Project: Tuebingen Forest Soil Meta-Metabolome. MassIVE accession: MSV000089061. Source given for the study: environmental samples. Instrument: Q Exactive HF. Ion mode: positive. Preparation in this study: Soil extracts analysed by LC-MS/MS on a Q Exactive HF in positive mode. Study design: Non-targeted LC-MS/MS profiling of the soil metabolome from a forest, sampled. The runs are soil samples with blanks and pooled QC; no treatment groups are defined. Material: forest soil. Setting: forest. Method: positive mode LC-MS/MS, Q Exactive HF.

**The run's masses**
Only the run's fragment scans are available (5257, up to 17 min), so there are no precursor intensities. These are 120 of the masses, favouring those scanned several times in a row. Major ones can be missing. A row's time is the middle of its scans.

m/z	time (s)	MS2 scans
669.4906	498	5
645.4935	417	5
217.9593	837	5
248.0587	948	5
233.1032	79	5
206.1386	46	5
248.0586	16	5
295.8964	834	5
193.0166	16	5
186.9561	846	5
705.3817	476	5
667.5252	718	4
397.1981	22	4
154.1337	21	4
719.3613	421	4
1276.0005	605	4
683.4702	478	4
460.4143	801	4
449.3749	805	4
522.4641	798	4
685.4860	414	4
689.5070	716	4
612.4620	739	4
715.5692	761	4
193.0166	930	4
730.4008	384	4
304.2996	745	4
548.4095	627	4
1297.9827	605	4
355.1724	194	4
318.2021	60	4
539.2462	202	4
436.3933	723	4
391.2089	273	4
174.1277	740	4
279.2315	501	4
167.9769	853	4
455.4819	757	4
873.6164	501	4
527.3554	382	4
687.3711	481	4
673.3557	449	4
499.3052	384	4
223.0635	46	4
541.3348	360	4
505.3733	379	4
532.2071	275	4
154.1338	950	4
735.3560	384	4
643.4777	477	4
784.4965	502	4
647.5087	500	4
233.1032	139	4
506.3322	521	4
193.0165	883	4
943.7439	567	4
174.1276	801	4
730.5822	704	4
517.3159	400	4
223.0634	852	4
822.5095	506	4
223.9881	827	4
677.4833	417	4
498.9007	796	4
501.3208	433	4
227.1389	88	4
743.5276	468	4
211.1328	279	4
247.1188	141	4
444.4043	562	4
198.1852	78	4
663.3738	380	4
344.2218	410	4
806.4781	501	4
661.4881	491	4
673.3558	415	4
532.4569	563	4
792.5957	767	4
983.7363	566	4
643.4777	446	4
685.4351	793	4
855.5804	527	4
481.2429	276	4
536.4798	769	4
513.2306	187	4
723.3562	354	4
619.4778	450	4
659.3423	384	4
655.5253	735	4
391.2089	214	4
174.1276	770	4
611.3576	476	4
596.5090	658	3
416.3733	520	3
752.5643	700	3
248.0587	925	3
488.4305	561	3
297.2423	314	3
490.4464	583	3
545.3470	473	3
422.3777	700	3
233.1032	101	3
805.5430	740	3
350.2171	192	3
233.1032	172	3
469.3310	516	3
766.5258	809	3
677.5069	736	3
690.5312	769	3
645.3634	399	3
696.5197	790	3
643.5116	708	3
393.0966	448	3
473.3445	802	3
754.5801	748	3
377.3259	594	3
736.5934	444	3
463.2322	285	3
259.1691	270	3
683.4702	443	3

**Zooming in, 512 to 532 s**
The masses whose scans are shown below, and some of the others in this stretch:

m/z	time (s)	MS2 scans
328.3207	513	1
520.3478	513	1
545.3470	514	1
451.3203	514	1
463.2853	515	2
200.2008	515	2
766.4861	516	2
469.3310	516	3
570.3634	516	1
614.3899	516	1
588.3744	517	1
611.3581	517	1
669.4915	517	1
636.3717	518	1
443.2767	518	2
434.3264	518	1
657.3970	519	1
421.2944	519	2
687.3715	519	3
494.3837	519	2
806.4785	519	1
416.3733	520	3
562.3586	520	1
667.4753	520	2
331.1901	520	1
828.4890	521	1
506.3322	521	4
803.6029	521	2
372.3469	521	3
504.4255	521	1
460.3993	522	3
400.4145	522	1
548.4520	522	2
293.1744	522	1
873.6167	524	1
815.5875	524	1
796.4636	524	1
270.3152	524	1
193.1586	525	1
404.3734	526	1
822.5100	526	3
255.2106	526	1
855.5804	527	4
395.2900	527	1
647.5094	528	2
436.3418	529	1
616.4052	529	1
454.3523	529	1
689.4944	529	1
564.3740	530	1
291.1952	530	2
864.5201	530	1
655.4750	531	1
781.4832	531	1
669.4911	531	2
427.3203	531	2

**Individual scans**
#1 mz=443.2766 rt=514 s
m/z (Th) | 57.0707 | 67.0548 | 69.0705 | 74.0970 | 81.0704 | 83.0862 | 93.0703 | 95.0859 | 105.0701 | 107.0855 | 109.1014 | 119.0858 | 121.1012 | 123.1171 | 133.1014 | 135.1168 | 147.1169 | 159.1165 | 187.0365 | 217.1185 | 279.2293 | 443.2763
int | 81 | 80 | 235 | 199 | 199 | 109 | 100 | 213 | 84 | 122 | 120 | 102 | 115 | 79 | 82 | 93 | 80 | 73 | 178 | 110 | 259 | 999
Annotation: C25H40NaO5+; most likely C25H40O5 as [M+Na]+. No structure assigned.
Fragment ions:
- 57.0707 C4H9+
- 67.0548 C5H7+
- 69.0705 C5H9+
- 81.0704 C6H9+
- 83.0862 C6H11+
- 93.0703 C7H9+
- 95.0859 C7H11+
- 105.0701 C8H9+
- 107.0855 C8H11+
- 109.1014 C8H13+
- 119.0858 C9H11+
- 187.0365 C9H8NaO3+
- 279.2293 C16H32NaO2+ loss of C9H8O3
- 443.2763 precursor

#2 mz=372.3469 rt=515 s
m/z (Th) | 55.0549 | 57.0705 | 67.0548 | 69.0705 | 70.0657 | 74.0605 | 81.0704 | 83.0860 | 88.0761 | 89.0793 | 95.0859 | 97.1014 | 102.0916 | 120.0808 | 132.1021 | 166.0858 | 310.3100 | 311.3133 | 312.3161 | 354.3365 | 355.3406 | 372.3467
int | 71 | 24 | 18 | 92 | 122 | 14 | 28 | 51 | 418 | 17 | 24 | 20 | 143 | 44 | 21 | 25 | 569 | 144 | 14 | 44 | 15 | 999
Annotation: C22H46NO3+; most likely C22H45NO3 as [M+H]+. No structure assigned.
Fragment ions:
- 55.0549 C4H7+
- 57.0705 C4H9+
- 69.0705 C5H9+
- 70.0657 C4H8N+
- 81.0704 C6H9+
- 83.0860 C6H11+
- 88.0761 C4H10NO+
- 95.0859 C7H11+
- 102.0916 C5H12NO+
- 120.0808 C8H10N+
- 310.3100 C20H40NO+ loss of C2H6O2
- 354.3365 C22H44NO2+ loss of H2O
- 372.3467 precursor
Structure candidates for C22H45NO3 [M+H]+, most likely first:
- CCCCCCC=CCCCCCCCCN(CCO)CCOCCO (in silico) 13%
- something else 87%

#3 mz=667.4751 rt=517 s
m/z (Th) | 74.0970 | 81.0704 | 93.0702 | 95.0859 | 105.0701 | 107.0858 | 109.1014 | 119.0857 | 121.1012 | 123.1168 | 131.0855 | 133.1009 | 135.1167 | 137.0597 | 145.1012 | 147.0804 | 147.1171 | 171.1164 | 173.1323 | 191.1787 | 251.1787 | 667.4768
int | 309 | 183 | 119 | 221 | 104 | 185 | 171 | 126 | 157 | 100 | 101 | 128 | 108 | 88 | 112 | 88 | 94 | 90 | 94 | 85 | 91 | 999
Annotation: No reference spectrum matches. No confident formula. By mass alone: 173.1323 C13H17+, 137.0597 C8H9O2+, 119.0857 C9H11+, 109.1014 C8H13+, 107.0858 C8H11+, 105.0701 C8H9+, 95.0859 C7H11+, 93.0702 C7H9+, 81.0704 C6H9+.

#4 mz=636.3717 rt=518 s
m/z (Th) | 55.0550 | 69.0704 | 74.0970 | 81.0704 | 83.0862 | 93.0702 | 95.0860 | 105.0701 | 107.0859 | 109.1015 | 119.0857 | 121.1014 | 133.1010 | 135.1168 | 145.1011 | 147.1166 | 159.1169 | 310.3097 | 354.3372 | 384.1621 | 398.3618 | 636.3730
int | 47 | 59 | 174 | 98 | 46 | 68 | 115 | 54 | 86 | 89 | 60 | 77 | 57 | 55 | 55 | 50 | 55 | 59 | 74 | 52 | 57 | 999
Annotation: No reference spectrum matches. No confident formula. By mass alone: 119.0857 C9H11+, 109.1015 C8H13+, 107.0859 C8H11+, 105.0701 C8H9+, 95.0860 C7H11+, 93.0702 C7H9+, 81.0704 C6H9+.

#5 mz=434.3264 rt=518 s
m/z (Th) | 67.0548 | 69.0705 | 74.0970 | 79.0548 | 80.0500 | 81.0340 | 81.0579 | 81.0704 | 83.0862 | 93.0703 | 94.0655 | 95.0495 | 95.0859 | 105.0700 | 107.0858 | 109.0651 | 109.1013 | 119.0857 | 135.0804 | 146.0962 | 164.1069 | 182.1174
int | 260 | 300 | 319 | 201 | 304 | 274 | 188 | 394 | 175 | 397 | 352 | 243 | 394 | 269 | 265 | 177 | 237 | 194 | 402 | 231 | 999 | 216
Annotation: Composition C26H44NO4+; not identified further.
Fragment ions:
- 67.0548 C5H7+
- 69.0705 C5H9+
- 74.0970 C4H12N+
- 79.0548 C6H7+
- 80.0500 C5H6N+
- 81.0340 C5H5O+
- 81.0704 C6H9+
- 83.0862 C6H11+
- 93.0703 C7H9+
- 94.0655 C6H8N+
- 95.0495 C6H7O+
- 95.0859 C7H11+
- 105.0700 C8H9+
- 107.0858 C8H11+
- 109.0651 C7H9O+
- 109.1013 C8H13+
- 119.0857 C9H11+
- 135.0804 C9H11O+
- 146.0962 C10H12N+
- 164.1069 C10H14NO+
- 182.1174 C10H16NO2+

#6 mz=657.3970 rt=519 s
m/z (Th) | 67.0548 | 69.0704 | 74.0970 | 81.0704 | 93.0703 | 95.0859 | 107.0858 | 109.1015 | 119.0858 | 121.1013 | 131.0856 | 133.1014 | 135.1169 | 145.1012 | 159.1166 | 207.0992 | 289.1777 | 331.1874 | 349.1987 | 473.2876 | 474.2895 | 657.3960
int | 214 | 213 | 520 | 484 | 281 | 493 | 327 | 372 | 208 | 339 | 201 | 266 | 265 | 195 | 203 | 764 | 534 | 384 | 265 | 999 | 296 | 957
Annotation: C36H58NaO9+; most likely C36H58O9 as [M+Na]+. No structure assigned.
Fragment ions:
- 67.0548 C5H7+
- 69.0704 C5H9+
- 81.0704 C6H9+
- 93.0703 C7H9+
- 95.0859 C7H11+
- 107.0858 C8H11+
- 109.1015 C8H13+
- 119.0858 C9H11+
- 207.0992 C10H16NaO3+
- 289.1777 C16H26NaO3+
- 331.1874 C18H28NaO4+
- 349.1987 C18H30NaO5+
- 473.2876 C26H42NaO6+ loss of C10H16O3
- 657.3960 precursor

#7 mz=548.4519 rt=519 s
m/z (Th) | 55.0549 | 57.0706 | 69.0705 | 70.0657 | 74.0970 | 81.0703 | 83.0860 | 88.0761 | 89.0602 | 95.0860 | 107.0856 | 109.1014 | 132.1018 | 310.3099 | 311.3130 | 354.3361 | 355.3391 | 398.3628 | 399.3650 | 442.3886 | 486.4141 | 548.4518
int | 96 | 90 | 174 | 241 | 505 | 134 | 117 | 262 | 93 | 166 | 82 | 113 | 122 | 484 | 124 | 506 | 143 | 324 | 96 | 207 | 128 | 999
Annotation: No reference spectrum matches. No confident formula. By mass alone: 132.1018 C6H14NO2+, 109.1014 C8H13+, 107.0856 C8H11+, 95.0860 C7H11+, 89.0602 C4H9O2+, 88.0761 C4H10NO+, 83.0860 C6H11+, 81.0703 C6H9+.

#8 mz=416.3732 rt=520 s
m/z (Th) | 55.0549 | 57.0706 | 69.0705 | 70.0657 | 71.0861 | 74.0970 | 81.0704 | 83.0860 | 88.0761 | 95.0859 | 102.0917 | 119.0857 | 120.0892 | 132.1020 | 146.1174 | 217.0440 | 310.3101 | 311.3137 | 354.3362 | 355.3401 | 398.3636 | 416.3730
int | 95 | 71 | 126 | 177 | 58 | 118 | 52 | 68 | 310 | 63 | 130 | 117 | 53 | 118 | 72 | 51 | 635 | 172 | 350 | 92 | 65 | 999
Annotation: Composition C24H50NO4+; not identified further.
Fragment ions:
- 55.0549 C4H7+
- 57.0706 C4H9+
- 69.0705 C5H9+
- 70.0657 C4H8N+
- 71.0861 C5H11+
- 74.0970 C4H12N+
- 81.0704 C6H9+
- 83.0860 C6H11+
- 88.0761 C4H10NO+
- 95.0859 C7H11+
- 102.0917 C5H12NO+
- 119.0857 C9H11+
- 132.1020 C6H14NO2+
- 146.1174 C7H16NO2+
- 310.3101 C20H40NO+ loss of C4H10O3
- 354.3362 C22H44NO2+ loss of C2H6O2
- 398.3636 C24H48NO3+ loss of H2O
- 416.3730 precursor

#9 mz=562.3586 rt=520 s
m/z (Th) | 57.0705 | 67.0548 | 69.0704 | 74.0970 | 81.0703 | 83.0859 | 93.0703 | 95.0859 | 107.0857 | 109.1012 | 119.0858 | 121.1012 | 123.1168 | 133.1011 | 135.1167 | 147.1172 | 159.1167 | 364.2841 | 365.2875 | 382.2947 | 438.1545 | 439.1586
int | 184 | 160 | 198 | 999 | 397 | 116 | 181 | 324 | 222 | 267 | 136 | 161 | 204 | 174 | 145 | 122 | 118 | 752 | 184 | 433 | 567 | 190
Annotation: Best ion formula, uncertain: C28H52NO10+.
Fragment ions:
- 57.0705 C4H9+
- 67.0548 C5H7+
- 69.0704 C5H9+
- 74.0970 C4H12N+
- 81.0703 C6H9+
- 83.0859 C6H11+
- 93.0703 C7H9+
- 95.0859 C7H11+
- 107.0857 C8H11+
- 109.1012 C8H13+
- 119.0858 C9H11+
- 364.2841 C22H38NO3+ loss of C6H14O7
- 382.2947 C22H40NO4+ loss of C6H12O6

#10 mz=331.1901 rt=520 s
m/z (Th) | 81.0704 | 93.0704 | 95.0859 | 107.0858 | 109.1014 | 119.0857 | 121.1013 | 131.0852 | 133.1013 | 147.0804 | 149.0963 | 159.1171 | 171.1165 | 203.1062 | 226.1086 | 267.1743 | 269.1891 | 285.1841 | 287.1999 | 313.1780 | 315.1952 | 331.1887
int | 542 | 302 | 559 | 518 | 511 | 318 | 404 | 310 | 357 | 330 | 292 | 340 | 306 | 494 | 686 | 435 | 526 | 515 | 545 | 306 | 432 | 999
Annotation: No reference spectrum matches. No confident formula. Neutral losses: CO2 to 287.1999, CH2O2 to 285.1841, CH2O2 + H2O to 267.1743. By mass alone: 171.1165 C13H15+, 149.0963 C10H13O+, 119.0857 C9H11+, 109.1014 C8H13+, 107.0858 C8H11+, 95.0859 C7H11+, 93.0704 C7H9+, 81.0704 C6H9+.

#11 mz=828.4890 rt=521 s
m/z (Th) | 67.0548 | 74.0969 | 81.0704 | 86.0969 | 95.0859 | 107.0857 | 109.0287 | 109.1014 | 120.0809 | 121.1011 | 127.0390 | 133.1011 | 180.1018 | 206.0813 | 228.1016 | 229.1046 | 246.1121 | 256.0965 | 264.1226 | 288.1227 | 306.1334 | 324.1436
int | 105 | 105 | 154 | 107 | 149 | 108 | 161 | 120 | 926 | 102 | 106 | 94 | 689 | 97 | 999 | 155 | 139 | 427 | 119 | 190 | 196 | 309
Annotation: Best ion formula, uncertain: C46H70NO12+.
Fragment ions:
- 67.0548 C5H7+
- 74.0969 C4H12N+
- 81.0704 C6H9+
- 86.0969 C5H12N+
- 95.0859 C7H11+
- 107.0857 C8H11+
- 109.0287 C6H5O2+
- 109.1014 C8H13+
- 120.0809 C8H10N+
- 127.0390 C6H7O3+
- 180.1018 C10H14NO2+
- 206.0813 C11H12NO3+
- 228.1016 C14H14NO2+
- 246.1121 C14H16NO3+
- 256.0965 C15H14NO3+
- 264.1226 C14H18NO4+
- 288.1227 C16H18NO4+
- 306.1334 C16H20NO5+
- 324.1436 C16H22NO6+

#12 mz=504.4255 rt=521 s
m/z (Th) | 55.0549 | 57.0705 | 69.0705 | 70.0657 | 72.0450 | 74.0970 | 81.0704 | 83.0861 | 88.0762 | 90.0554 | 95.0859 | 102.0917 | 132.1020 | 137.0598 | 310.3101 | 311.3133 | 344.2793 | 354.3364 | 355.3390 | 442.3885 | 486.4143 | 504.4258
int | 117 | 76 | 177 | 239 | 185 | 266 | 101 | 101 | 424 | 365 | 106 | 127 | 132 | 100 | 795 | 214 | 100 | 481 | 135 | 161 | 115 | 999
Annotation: Best ion formula, uncertain: C28H58NO6+.
Fragment ions:
- 55.0549 C4H7+
- 57.0705 C4H9+
- 69.0705 C5H9+
- 70.0657 C4H8N+
- 72.0450 C3H6NO+
- 74.0970 C4H12N+
- 81.0704 C6H9+
- 83.0861 C6H11+
- 88.0762 C4H10NO+
- 90.0554 C3H8NO2+
- 95.0859 C7H11+
- 102.0917 C5H12NO+
- 132.1020 C6H14NO2+
- 137.0598 C8H9O2+
- 310.3101 C20H40NO+ loss of C8H18O5
- 344.2793 C19H38NO4+ loss of C9H20O2
- 354.3364 C22H44NO2+ loss of C6H14O4
- 442.3885 C26H52NO4+ loss of C2H6O2
- 486.4143 C28H56NO5+ loss of H2O
- 504.4258 precursor

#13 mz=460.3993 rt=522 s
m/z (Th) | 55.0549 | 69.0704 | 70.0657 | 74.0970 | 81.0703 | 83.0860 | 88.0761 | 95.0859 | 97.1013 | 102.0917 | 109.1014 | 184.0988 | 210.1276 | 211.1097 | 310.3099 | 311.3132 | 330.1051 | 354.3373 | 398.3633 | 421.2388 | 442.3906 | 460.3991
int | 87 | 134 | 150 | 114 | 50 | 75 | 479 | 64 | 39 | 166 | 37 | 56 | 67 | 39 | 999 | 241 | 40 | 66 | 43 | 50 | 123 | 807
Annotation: C26H54NO5+ fits the precursor's mass; [M+H]+ of C26H53NO5. Structure not assigned.
Fragment ions:
- 55.0549 C4H7+
- 69.0704 C5H9+
- 70.0657 C4H8N+
- 74.0970 C4H12N+
- 81.0703 C6H9+
- 83.0860 C6H11+
- 88.0761 C4H10NO+
- 95.0859 C7H11+
- 102.0917 C5H12NO+
- 310.3099 C20H40NO+ loss of C6H14O4
- 354.3373 C22H44NO2+ loss of C4H10O3
- 398.3633 C24H48NO3+ loss of C2H6O2
- 442.3906 C26H52NO4+ loss of H2O
- 460.3991 precursor

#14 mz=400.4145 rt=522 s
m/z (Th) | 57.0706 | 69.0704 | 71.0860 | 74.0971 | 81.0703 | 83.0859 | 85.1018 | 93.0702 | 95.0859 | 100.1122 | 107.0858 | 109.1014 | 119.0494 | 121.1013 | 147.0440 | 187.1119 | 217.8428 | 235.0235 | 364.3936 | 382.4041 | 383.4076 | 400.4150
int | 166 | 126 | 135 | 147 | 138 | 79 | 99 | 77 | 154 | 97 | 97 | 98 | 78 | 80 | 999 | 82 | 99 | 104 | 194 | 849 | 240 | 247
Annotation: Best ion formula, uncertain: C25H54NO2+.
Fragment ions:
- 57.0706 C4H9+
- 69.0704 C5H9+
- 71.0860 C5H11+
- 74.0971 C4H12N+
- 81.0703 C6H9+
- 83.0859 C6H11+
- 85.1018 C6H13+
- 93.0702 C7H9+
- 95.0859 C7H11+
- 100.1122 C6H14N+
- 107.0858 C8H11+
- 109.1014 C8H13+
- 364.3936 C25H50N+ loss of 2 H2O
- 382.4041 C25H52NO+ loss of H2O
- 400.4150 precursor

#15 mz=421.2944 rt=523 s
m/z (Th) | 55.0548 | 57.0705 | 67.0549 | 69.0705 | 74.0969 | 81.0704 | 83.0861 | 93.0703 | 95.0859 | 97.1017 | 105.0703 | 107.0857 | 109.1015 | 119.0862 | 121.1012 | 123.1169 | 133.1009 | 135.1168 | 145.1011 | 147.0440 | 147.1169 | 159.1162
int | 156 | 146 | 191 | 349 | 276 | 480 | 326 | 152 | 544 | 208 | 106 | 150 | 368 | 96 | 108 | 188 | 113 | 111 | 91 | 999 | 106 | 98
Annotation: Comes out with scan 1, and together they fit one molecule, C25H40O5, as [M+Na]+ there and [M+H]+ here. So this ion is probably C25H41O5+.
Fragment ions:
- 55.0548 C4H7+
- 57.0705 C4H9+
- 67.0549 C5H7+
- 69.0705 C5H9+
- 81.0704 C6H9+
- 83.0861 C6H11+
- 93.0703 C7H9+
- 95.0859 C7H11+
- 97.1017 C7H13+
- 105.0703 C8H9+
- 107.0857 C8H11+
- 109.1015 C8H13+
- 119.0862 C9H11+
- 147.0440 C9H7O2+

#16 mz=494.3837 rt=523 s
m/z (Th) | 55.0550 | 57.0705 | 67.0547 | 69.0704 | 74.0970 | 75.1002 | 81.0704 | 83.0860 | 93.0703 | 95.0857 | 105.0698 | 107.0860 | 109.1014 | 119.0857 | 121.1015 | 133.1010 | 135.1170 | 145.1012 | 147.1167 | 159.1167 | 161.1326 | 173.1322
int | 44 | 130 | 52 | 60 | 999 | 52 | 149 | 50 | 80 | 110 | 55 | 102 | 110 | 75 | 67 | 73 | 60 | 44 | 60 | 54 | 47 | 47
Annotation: Composition C29H52NO5+; not identified further.
Fragment ions:
- 55.0550 C4H7+
- 57.0705 C4H9+
- 67.0547 C5H7+
- 69.0704 C5H9+
- 81.0704 C6H9+
- 83.0860 C6H11+
- 93.0703 C7H9+
- 95.0857 C7H11+
- 105.0698 C8H9+
- 107.0860 C8H11+
- 109.1014 C8H13+
- 119.0857 C9H11+
- 161.1326 C12H17+
- 173.1322 C13H17+

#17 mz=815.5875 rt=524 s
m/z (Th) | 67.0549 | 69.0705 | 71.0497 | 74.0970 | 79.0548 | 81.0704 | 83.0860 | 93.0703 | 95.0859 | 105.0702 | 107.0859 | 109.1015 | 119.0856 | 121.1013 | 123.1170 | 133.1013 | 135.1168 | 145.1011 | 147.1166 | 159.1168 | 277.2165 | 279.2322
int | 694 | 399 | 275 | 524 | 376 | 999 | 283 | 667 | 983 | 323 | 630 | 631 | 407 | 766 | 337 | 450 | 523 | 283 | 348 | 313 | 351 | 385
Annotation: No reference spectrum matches. No confident formula. By mass alone: 119.0856 C9H11+, 109.1015 C8H13+, 107.0859 C8H11+, 105.0702 C8H9+, 95.0859 C7H11+, 93.0703 C7H9+, 83.0860 C6H11+, 81.0704 C6H9+, 71.0497 C4H7O+.

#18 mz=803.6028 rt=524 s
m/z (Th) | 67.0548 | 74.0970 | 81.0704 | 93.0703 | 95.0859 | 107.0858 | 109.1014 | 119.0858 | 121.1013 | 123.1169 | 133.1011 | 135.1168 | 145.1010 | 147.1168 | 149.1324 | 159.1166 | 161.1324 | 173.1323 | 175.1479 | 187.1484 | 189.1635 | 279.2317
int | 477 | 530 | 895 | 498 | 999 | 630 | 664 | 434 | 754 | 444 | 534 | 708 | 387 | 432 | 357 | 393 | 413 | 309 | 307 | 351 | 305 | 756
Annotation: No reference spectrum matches. No confident formula. By mass alone: 173.1323 C13H17+, 161.1324 C12H17+, 149.1324 C11H17+, 119.0858 C9H11+, 109.1014 C8H13+, 107.0858 C8H11+, 95.0859 C7H11+, 93.0703 C7H9+, 81.0704 C6H9+.

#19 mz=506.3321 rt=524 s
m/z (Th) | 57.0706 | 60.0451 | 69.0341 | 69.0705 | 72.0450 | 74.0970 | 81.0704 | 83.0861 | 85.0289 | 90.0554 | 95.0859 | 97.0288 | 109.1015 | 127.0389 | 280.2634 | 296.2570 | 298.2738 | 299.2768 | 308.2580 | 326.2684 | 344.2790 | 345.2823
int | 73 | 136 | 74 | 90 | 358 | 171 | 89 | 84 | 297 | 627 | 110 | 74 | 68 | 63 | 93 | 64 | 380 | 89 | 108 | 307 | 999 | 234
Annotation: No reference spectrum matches. Tentative formulas, best first: C25H48NO9+, score 0.75. If C25H48NO9+: fragment formulas: 344.2790 C19H38NO4+, 326.2684 C19H36NO3+, 308.2580 C19H34NO2+, 298.2738 C18H36NO2+, 280.2634 C18H34NO+, 127.0389 C6H7O3+, 109.1015 C8H13+, 97.0288 C5H5O2+, 95.0859 C7H11+, 85.0289 C4H5O2+, 83.0861 C6H11+, 81.0704 C6H9+, 69.0705 C5H9+, 69.0341 C4H5O+, 57.0706 C4H9+. Neutral losses: C6H10O5 to 344.2790, C6H12O6 to 326.2684.

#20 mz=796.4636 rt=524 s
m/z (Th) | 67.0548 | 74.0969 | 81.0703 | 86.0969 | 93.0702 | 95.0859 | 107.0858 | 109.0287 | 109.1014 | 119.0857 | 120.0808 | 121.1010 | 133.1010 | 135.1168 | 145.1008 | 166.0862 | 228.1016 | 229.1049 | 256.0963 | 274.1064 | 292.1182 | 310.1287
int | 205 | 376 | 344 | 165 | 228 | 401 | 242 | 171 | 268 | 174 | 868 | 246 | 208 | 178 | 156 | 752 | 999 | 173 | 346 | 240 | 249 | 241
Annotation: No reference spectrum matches. No confident formula. By mass alone: 120.0808 C8H10N+, 119.0857 C9H11+, 109.1014 C8H13+, 109.0287 C6H5O2+, 107.0858 C8H11+, 95.0859 C7H11+, 93.0702 C7H9+, 86.0969 C5H12N+, 81.0703 C6H9+, 74.0969 C4H12N+.

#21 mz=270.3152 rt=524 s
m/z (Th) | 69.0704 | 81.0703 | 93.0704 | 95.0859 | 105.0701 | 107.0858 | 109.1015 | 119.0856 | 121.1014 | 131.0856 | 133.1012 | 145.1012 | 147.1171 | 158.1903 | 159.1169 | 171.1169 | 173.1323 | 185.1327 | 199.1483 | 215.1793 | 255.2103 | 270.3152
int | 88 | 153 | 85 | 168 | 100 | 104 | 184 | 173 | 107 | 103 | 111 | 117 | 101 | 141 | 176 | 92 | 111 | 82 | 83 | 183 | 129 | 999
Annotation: Composition C18H40N+; not identified further. This scan alone may not settle the call.

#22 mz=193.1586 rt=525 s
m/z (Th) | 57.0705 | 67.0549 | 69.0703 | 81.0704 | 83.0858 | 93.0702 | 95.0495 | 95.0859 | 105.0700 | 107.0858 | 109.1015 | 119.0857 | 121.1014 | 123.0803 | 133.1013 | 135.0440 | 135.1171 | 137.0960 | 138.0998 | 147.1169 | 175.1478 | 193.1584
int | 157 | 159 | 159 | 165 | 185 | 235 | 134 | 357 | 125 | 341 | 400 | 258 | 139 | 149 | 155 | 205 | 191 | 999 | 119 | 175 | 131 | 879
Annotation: C13H21O+; most likely C13H20O as [M+H]+. No structure assigned.
Fragment ions:
- 57.0705 C4H9+ loss of C9H12O
- 67.0549 C5H7+ loss of C8H14O
- 69.0703 C5H9+ loss of C8H12O
- 81.0704 C6H9+ loss of C7H12O
- 83.0858 C6H11+ loss of C7H10O
- 93.0702 C7H9+ loss of C6H12O
- 95.0495 C6H7O+ loss of C7H14
- 95.0859 C7H11+ loss of C6H10O
- 105.0700 C8H9+ loss of C5H12O
- 107.0858 C8H11+ loss of C5H10O
- 109.1015 C8H13+ loss of C5H8O
- 119.0857 C9H11+ loss of C4H10O
- 123.0803 C8H11O+ loss of C5H10
- 137.0960 C9H13O+ loss of C4H8
- 175.1478 C13H19+ loss of H2O
- 193.1584 precursor

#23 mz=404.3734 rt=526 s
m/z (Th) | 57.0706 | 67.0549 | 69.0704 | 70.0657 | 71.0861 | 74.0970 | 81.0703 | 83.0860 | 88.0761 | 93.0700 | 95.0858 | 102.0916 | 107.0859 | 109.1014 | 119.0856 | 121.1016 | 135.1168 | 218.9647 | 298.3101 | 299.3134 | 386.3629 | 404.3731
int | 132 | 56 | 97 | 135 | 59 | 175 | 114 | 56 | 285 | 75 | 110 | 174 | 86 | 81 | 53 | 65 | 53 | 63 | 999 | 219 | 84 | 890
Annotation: Best ion formula, uncertain: C23H50NO4+.
Fragment ions:
- 57.0706 C4H9+
- 67.0549 C5H7+
- 69.0704 C5H9+
- 70.0657 C4H8N+
- 71.0861 C5H11+
- 74.0970 C4H12N+
- 81.0703 C6H9+
- 83.0860 C6H11+
- 88.0761 C4H10NO+
- 93.0700 C7H9+
- 95.0858 C7H11+
- 102.0916 C5H12NO+
- 107.0859 C8H11+
- 109.1014 C8H13+
- 119.0856 C9H11+
- 298.3101 C19H40NO+ loss of C4H10O3
- 386.3629 C23H48NO3+ loss of H2O
- 404.3731 precursor

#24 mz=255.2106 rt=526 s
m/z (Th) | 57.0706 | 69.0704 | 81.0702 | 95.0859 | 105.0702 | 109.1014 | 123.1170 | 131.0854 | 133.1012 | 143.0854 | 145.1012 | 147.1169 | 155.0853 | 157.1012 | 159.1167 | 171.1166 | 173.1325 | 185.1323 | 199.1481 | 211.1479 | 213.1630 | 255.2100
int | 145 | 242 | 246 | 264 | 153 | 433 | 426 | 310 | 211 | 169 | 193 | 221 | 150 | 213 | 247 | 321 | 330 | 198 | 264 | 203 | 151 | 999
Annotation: Composition C19H27+; not identified further.
Fragment ions:
- 57.0706 C4H9+ loss of C15H18
- 69.0704 C5H9+ loss of C14H18
- 81.0702 C6H9+ loss of C13H18
- 95.0859 C7H11+ loss of C12H16
- 105.0702 C8H9+ loss of C11H18
- 109.1014 C8H13+ loss of C11H14
- 143.0854 C11H11+ loss of C8H16
- 155.0853 C12H11+ loss of C7H16
- 157.1012 C12H13+ loss of C7H14
- 171.1166 C13H15+ loss of C6H12
- 173.1325 C13H17+ loss of C6H10
- 185.1323 C14H17+ loss of C5H10
- 199.1481 C15H19+ loss of C4H8
- 211.1479 C16H19+ loss of C3H8
- 213.1630 C16H21+ loss of C3H6
- 255.2100 precursor

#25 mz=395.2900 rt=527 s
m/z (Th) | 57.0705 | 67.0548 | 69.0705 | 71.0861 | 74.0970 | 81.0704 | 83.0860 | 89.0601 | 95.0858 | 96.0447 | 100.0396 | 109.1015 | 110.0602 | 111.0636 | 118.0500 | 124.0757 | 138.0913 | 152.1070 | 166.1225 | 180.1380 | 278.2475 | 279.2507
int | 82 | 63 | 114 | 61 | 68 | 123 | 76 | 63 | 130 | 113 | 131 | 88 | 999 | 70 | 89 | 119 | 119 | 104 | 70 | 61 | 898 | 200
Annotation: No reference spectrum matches. Tentative formulas, best first: C22H39N2O4+, score 0.60. Top candidate: [M+H]+ of C22H38N2O4. If C22H39N2O4+: fragments: 278.2475 C18H32NO+, 180.1380 C11H18NO+, 166.1225 C10H16NO+, 152.1070 C9H14NO+, 138.0913 C8H12NO+, 124.0757 C7H10NO+, 118.0500 C4H8NO3+, 110.0602 C6H8NO+, 109.1015 C8H13+, 100.0396 C4H6NO2+, 96.0447 C5H6NO+, 95.0858 C7H11+, 83.0860 C6H11+, 81.0704 C6H9+, 74.0970 C4H12N+, 71.0861 C5H11+, 69.0705 C5H9+, 67.0548 C5H7+, 57.0705 C4H9+.

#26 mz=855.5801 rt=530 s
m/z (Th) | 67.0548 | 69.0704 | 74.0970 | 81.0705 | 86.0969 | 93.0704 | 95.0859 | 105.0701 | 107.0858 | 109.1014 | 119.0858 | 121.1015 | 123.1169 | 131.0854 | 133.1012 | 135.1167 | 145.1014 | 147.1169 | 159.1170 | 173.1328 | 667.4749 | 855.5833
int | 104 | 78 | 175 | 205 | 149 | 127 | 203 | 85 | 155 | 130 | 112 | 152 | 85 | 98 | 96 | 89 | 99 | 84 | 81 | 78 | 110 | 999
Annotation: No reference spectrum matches. No confident formula. By mass alone: 173.1328 C13H17+, 119.0858 C9H11+, 109.1014 C8H13+, 107.0858 C8H11+, 105.0701 C8H9+, 95.0859 C7H11+, 93.0704 C7H9+, 86.0969 C5H12N+, 69.0704 C5H9+.

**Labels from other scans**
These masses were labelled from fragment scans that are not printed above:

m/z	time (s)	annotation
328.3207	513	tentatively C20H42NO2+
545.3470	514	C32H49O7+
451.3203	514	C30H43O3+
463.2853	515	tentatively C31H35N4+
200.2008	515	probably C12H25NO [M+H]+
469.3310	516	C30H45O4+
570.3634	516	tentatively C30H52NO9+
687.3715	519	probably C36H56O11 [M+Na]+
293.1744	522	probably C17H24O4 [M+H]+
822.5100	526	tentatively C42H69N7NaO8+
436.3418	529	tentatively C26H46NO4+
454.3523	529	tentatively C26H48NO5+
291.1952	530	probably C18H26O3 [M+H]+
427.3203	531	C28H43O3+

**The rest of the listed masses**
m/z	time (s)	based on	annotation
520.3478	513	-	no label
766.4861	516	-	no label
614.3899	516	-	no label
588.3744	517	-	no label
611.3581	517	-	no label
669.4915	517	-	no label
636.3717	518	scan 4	no label
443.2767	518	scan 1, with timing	probably [M+Na]+ of the molecule that gives 421.2944 (C25H40O5)
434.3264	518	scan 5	C26H44NO4+
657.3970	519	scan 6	probably C36H58O9 [M+Na]+
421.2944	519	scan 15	probably C25H40O5 [M+H]+
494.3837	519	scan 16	C29H52NO5+
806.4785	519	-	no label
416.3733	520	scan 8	C24H50NO4+, in a PEG-type series, so probably a contaminant
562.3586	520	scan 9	tentatively C28H52NO10+
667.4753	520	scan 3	no label
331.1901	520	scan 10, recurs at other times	no label (perhaps background, or a peak's tail)
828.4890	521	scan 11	tentatively C46H70NO12+
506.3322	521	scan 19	no label
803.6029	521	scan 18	no label
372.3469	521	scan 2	probably C22H45NO3 [M+H]+, in a PEG-type series, so probably a contaminant
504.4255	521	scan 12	tentatively C28H58NO6+, in a PEG-type series, so probably a contaminant
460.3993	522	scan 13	probably C26H53NO5 [M+H]+, in a PEG-type series, so probably a contaminant
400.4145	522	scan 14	tentatively C25H54NO2+
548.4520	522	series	likely an ethoxylated polymer, one of a series with steps of C2H4O
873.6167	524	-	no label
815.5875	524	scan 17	no label
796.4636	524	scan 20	no label
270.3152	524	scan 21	probably C18H40N+
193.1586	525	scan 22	probably C13H20O [M+H]+
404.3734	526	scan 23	tentatively C23H50NO4+
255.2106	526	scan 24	C19H27+
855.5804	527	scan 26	no label
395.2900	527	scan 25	no label
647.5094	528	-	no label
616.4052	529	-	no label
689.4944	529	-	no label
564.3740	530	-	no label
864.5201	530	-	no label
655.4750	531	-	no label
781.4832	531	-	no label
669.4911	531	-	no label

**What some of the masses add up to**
- At 519 s, 2 masses probably come from one molecule, C25H40O5: 421.2944 [M+H]+ and 443.2767 [M+Na]+.